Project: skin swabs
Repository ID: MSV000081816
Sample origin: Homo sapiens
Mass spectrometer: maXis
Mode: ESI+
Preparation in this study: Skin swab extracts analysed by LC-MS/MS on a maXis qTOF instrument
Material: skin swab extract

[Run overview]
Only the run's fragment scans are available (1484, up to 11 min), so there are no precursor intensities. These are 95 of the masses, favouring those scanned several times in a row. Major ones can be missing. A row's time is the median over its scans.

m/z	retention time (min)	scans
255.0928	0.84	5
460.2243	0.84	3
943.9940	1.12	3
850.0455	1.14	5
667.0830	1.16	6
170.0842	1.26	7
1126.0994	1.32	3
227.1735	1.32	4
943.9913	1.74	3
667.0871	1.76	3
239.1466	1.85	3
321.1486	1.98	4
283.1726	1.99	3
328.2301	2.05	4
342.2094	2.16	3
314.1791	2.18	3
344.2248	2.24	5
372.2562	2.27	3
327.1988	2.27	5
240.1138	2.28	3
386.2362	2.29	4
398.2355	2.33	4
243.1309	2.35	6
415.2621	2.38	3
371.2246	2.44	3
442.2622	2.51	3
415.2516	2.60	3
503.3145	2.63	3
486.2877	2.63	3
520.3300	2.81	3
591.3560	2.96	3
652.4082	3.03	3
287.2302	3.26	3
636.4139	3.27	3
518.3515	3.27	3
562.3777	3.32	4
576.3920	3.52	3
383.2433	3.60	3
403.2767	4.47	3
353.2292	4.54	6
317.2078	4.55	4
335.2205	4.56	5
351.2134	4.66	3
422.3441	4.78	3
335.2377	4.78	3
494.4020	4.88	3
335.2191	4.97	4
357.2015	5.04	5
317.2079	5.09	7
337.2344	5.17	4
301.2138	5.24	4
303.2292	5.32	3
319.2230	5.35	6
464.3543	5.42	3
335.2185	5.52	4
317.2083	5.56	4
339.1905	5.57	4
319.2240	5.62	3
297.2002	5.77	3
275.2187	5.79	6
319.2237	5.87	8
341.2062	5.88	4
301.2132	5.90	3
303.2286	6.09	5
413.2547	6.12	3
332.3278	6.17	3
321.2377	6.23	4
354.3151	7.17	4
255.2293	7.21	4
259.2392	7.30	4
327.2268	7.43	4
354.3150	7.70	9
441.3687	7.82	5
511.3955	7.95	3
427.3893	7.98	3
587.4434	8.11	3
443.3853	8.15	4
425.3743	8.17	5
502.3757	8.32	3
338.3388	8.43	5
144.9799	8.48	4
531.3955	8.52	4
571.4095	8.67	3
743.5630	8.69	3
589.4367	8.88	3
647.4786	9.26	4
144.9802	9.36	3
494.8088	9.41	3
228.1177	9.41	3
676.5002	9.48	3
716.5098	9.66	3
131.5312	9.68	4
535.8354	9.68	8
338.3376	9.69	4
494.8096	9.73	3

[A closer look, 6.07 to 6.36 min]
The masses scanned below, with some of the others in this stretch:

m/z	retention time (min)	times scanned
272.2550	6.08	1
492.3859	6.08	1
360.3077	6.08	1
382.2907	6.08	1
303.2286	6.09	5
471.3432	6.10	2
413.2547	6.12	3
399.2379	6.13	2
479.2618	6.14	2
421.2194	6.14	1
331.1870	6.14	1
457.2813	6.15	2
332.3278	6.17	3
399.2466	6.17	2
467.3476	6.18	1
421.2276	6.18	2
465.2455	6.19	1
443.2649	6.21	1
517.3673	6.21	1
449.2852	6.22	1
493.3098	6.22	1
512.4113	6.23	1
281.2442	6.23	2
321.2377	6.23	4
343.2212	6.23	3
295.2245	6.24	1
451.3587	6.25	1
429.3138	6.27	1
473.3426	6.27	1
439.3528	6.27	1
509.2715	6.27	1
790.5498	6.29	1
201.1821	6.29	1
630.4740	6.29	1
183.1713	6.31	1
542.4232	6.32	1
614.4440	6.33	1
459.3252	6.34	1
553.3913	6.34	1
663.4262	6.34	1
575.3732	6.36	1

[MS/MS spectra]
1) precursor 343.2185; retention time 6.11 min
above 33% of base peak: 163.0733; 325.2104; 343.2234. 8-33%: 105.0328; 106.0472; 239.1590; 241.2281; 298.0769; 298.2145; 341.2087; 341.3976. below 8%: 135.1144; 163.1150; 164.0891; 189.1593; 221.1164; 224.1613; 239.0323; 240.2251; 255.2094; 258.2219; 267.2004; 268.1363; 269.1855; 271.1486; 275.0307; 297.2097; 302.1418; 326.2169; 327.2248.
Neutral losses: H2O to 325.2104. Tentative formulas, best first: C17H31N2O5+, score 0.43.

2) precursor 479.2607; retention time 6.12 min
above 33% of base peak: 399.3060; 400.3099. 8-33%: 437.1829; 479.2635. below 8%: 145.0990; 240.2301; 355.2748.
Neutral losses: SO3 to 399.3060. Ion formula probably C21H44NaO8S+. This scan alone may not settle the call. Estimated probability 0.68.
Structure candidates for C21H44O8S [M+Na]+, most likely first:
CCCCCCCCCCCCCOCCOCCOCCOCCOS(=O)(=O)O 0.31
not listed 0.69

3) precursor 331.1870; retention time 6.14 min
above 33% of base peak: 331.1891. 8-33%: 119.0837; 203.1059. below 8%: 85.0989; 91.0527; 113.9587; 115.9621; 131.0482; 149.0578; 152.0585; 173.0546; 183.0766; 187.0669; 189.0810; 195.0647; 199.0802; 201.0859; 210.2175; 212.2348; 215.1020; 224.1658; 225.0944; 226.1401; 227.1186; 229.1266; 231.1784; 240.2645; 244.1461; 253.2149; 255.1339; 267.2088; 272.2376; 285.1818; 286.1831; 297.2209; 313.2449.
Neutral losses: CH2O2 to 285.1818. Ion formula probably C20H27O4+. This scan alone may not settle the call.

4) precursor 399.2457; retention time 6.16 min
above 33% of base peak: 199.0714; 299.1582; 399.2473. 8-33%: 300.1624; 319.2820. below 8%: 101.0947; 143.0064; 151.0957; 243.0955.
Neutral losses: HPO3 to 319.2820. Peaks explained: 319.2820 C18H39O4+, 299.1582 C12H28O6P+, 199.0714 C6H16O5P+, 151.0957 C6H15O4+, 101.0947 C6H13O+. Ion formula probably C18H40O7P+. Estimated probability 0.67.
Structure candidates for C18H39O7P [M+H]+, most likely first:
Tri(butoxyethyl)phosphate, CCCCOCCOP(=O)(OCCOCCCC)OCCOCCCC 0.36
tris[1-(2-methylpropoxy)ethyl] phosphate, CC(C)COC(C)OP(=O)(OC(C)OCC(C)C)OC(C)OCC(C)C 0.04
not listed 0.60

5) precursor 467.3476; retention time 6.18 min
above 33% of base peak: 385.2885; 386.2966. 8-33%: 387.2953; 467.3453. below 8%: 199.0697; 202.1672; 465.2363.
Ion formula probably C31H47O3+. This scan alone may not settle the call. Estimated probability 0.85.
Structure candidates for C31H50O5 [M+H-2H2O]+, most likely first:
Tormentic acid methyl ester, COC(=O)C12CCC(C)C(C)(O)C1C1=CCC3C4(C)CC(O)C(O)C(C)(C)C4CCC3(C)C1(C)CC2 0.11
not listed 0.89

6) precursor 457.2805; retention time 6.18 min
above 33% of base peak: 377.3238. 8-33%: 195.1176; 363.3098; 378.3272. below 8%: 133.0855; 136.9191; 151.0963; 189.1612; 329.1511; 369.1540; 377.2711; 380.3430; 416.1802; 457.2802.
Neutral losses: SO3 to 377.3238. Assigned product ions: 377.3238 C21H45O5+, 363.3098 C20H43O5+, 195.1176 C15H15+. [M+H]+ of C21H44O8S; a weak lead is CCCCCCCCCCCCCOCCOCCOCCOCCOS(=O)(=O)O or something close to it. Estimated probability 0.58.

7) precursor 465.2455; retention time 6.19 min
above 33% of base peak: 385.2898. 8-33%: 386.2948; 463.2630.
Neutral losses: SO3 to 385.2898. [M+Na]+ of C20H42O8S; a weak lead is CCCCCCCCCCCCOCCOCCOCCOCCOS(=O)(=O)O or something close to it. Estimated probability 0.62.

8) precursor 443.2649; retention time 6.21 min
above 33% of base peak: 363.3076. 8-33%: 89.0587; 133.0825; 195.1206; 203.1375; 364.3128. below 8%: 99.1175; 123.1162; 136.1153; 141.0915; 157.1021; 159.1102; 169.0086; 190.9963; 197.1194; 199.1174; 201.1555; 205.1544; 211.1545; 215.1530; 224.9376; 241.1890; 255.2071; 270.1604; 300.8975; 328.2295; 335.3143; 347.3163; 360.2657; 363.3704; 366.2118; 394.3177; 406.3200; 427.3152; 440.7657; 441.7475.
Elutes with scan 7, and the two masses fit one molecule, C20H42O8S, as [M+Na]+ there and [M+H]+ here. Neutral losses: SO3 to 363.3076. [M+H]+ of C20H42O8S; a weak lead is CCCCCCCCCCCCOCCOCCOCCOCCOS(=O)(=O)O or something close to it. This scan alone may not settle the call. Estimated probability 0.69.

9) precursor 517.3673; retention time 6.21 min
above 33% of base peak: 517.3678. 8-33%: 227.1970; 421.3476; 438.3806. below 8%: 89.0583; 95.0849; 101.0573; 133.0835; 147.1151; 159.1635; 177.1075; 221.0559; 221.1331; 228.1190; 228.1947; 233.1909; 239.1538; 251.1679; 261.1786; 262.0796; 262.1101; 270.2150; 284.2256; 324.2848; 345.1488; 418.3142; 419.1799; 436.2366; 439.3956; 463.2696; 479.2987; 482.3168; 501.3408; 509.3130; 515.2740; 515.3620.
Small ions: 89.0583 C4H9O2+.

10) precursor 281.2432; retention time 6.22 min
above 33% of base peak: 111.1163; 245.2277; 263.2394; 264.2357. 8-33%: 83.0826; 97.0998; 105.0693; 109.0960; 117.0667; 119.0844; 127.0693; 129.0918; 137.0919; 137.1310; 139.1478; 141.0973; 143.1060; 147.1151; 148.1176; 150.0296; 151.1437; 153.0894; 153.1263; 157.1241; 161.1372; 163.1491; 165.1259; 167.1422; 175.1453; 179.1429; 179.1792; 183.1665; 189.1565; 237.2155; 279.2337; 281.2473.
Small ions: 97.0998 C7H13+.

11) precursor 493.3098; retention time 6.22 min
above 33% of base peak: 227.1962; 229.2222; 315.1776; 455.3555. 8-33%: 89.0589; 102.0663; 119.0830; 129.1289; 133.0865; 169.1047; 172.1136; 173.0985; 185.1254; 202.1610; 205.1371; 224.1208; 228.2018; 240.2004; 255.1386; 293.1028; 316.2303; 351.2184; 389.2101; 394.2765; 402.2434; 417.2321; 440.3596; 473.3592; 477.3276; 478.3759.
Neutral losses: C3H9NO2 to 402.2434. Small ions: 129.1289 C8H17O+, 89.0589 C4H9O2+.

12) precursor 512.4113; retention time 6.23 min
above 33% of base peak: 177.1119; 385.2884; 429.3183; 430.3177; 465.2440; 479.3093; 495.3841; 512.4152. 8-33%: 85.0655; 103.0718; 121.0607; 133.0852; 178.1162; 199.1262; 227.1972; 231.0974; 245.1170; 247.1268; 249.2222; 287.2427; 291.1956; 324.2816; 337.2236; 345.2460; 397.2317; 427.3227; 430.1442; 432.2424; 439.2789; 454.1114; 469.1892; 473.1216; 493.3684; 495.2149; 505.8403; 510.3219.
Neutral losses: NH3 to 495.3841. Tentative formulas, best first: C28H54N3O5+, score 0.08.

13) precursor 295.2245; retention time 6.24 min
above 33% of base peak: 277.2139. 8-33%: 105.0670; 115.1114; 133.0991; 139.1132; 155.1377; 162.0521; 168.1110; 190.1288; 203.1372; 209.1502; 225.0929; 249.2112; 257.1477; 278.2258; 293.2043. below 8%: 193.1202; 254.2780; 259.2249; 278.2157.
Neutral losses: H2O to 277.2139. Ion formula C18H31O3+; adduct and structure open. This scan alone may not settle the call. Estimated probability 0.97.

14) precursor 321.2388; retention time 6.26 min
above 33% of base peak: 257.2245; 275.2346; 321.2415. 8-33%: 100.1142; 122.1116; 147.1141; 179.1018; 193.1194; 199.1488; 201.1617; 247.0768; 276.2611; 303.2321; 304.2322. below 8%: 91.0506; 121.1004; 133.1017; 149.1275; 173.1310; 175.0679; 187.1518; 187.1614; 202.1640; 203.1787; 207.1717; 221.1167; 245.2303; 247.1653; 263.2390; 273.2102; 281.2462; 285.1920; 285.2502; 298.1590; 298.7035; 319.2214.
Neutral losses: CH2O2 to 275.2346, CH2O2 + H2O to 257.2245. C20H33O3+; most likely C20H32O3 as [M+H]+. No structure assigned. This scan alone may not settle the call. Estimated probability 0.75.

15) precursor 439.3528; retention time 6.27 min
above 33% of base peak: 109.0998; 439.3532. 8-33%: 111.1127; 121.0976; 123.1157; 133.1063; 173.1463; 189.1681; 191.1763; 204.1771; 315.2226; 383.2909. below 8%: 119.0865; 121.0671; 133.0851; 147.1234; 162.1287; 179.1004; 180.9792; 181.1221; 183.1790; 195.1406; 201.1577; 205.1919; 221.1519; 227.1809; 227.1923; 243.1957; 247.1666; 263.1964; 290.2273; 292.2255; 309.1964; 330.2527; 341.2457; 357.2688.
Neutral losses: C4H8 to 383.2909. Ion formula probably C30H47O2+. This scan alone may not settle the call.

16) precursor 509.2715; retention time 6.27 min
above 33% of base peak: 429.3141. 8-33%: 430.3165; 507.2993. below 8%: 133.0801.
Neutral losses: SO3 to 429.3141. Ion formula probably C22H46NaO9S+. This scan alone may not settle the call. Estimated probability 0.74.
Structure candidates for C22H46O9S [M+Na]+, most likely first:
C12-alkyl-5-ethoxy-sulfate, CCCCCCCCCCCCOCCOCCOCCOCCOCCOS(=O)(=O)O 0.41
not listed 0.59

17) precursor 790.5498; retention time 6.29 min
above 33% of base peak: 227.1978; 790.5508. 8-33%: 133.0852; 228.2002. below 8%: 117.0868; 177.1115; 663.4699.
Assigned ions: 663.4699 C35H67O11+, 227.1978 C14H27O2+, 177.1115 C8H17O4+, 133.0852 C6H13O3+. [M+NH4]+ of C38H76O15; a weak lead is CCCCCCCCCCCC(=O)OCCOCCOCCOCCOCCOCCOCCOCCOCCOCCOCCOCCOCCO or something close to it. Estimated probability 0.69.

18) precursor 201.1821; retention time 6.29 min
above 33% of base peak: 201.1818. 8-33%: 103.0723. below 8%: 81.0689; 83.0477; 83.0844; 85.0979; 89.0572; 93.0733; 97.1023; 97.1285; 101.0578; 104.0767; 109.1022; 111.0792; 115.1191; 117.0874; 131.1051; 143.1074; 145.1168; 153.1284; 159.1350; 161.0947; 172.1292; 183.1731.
Neutral losses: H2O to 183.1731. Small ions: 83.0844 C6H11+.

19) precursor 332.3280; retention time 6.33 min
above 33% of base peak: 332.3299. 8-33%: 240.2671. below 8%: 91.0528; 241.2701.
Ion formula C23H42N+; adduct and structure open. This scan alone may not settle the call. Estimated probability 0.94.

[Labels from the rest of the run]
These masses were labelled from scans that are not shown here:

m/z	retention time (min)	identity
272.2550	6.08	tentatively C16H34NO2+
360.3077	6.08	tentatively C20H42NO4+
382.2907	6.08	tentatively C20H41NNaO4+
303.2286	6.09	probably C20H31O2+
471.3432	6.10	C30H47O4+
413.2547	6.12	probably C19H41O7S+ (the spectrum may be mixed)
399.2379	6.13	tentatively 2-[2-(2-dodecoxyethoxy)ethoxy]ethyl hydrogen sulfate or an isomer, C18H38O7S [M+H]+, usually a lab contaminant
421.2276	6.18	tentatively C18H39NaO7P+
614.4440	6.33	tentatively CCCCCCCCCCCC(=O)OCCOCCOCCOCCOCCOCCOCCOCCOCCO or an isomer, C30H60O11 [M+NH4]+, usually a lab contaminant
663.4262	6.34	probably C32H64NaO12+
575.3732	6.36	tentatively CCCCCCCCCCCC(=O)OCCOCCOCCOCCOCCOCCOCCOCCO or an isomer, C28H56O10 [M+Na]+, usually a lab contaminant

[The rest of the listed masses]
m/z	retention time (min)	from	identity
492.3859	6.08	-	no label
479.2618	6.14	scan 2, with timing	probably [M+Na]+ of the molecule that gives 457.2813 (tentatively CCCCCCCCCCCCCOCCOCCOCCOCCOS(=O)(=O)O or an isomer), usually a lab contaminant
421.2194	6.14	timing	probably [M+Na]+ of the molecule that gives 399.2379 (C18H38O7S), usually a lab contaminant
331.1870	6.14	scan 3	tentatively C20H27O4+
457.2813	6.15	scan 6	tentatively CCCCCCCCCCCCCOCCOCCOCCOCCOS(=O)(=O)O or an isomer, C21H44O8S [M+H]+, usually a lab contaminant
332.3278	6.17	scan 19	probably C23H42N+
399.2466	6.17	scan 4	tentatively C18H40O7P+
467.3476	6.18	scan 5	tentatively C31H47O3+
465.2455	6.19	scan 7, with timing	probably [M+Na]+ of the molecule that gives 443.2649 (tentatively CCCCCCCCCCCCOCCOCCOCCOCCOS(=O)(=O)O or an isomer), usually a lab contaminant
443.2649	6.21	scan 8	tentatively CCCCCCCCCCCCOCCOCCOCCOCCOS(=O)(=O)O or an isomer, C20H42O8S [M+H]+, usually a lab contaminant
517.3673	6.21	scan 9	no label
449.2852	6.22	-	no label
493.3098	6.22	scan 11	no label
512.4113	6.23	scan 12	no label
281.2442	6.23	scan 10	no label
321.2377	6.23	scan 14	probably C20H32O3 [M+H]+
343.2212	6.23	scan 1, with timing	probably [M+Na]+ of the molecule that gives 321.2377 (C20H32O3)
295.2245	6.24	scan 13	probably C18H31O3+
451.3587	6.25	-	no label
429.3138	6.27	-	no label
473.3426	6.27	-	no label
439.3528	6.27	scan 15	tentatively C30H47O2+
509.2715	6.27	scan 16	tentatively C22H46NaO9S+
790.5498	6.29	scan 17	tentatively CCCCCCCCCCCC(=O)OCCOCCOCCOCCOCCOCCOCCOCCOCCOCCOCCOCCOCCO or an isomer, C38H76O15 [M+NH4]+, usually a lab contaminant
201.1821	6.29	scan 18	no label
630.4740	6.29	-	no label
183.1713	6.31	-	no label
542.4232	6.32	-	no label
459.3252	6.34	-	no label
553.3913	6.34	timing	probably [M+H]+ of the molecule that gives 575.3732 (tentatively CCCCCCCCCCCC(=O)OCCOCCOCCOCCOCCOCCOCCOCCO or an isomer), usually a lab contaminant

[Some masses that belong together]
- At 6.13 min, 2 masses probably come from one molecule, tentatively 2-[2-(2-dodecoxyethoxy)ethoxy]ethyl hydrogen sulfate or an isomer (C18H38O7S), usually a lab contaminant: 399.2379 [M+H]+ and 421.2194 [M+Na]+.
- At 6.15 min, 2 masses probably come from one molecule, tentatively CCCCCCCCCCCCCOCCOCCOCCOCCOS(=O)(=O)O or an isomer (C21H44O8S), usually a lab contaminant: 457.2813 [M+H]+ and 479.2618 [M+Na]+.
- At 6.21 min, 2 masses probably come from one molecule, tentatively CCCCCCCCCCCCOCCOCCOCCOCCOS(=O)(=O)O or an isomer (C20H42O8S), usually a lab contaminant: 443.2649 [M+H]+ and 465.2455 [M+Na]+.
- At 6.23 min, 2 masses probably come from one molecule, C20H32O3: 321.2377 [M+H]+ and 343.2212 [M+Na]+.
- At 6.36 min, 2 masses probably come from one molecule, tentatively CCCCCCCCCCCC(=O)OCCOCCOCCOCCOCCOCCOCCOCCO or an isomer (C28H56O10), usually a lab contaminant: 575.3732 [M+Na]+ and 553.3913 [M+H]+.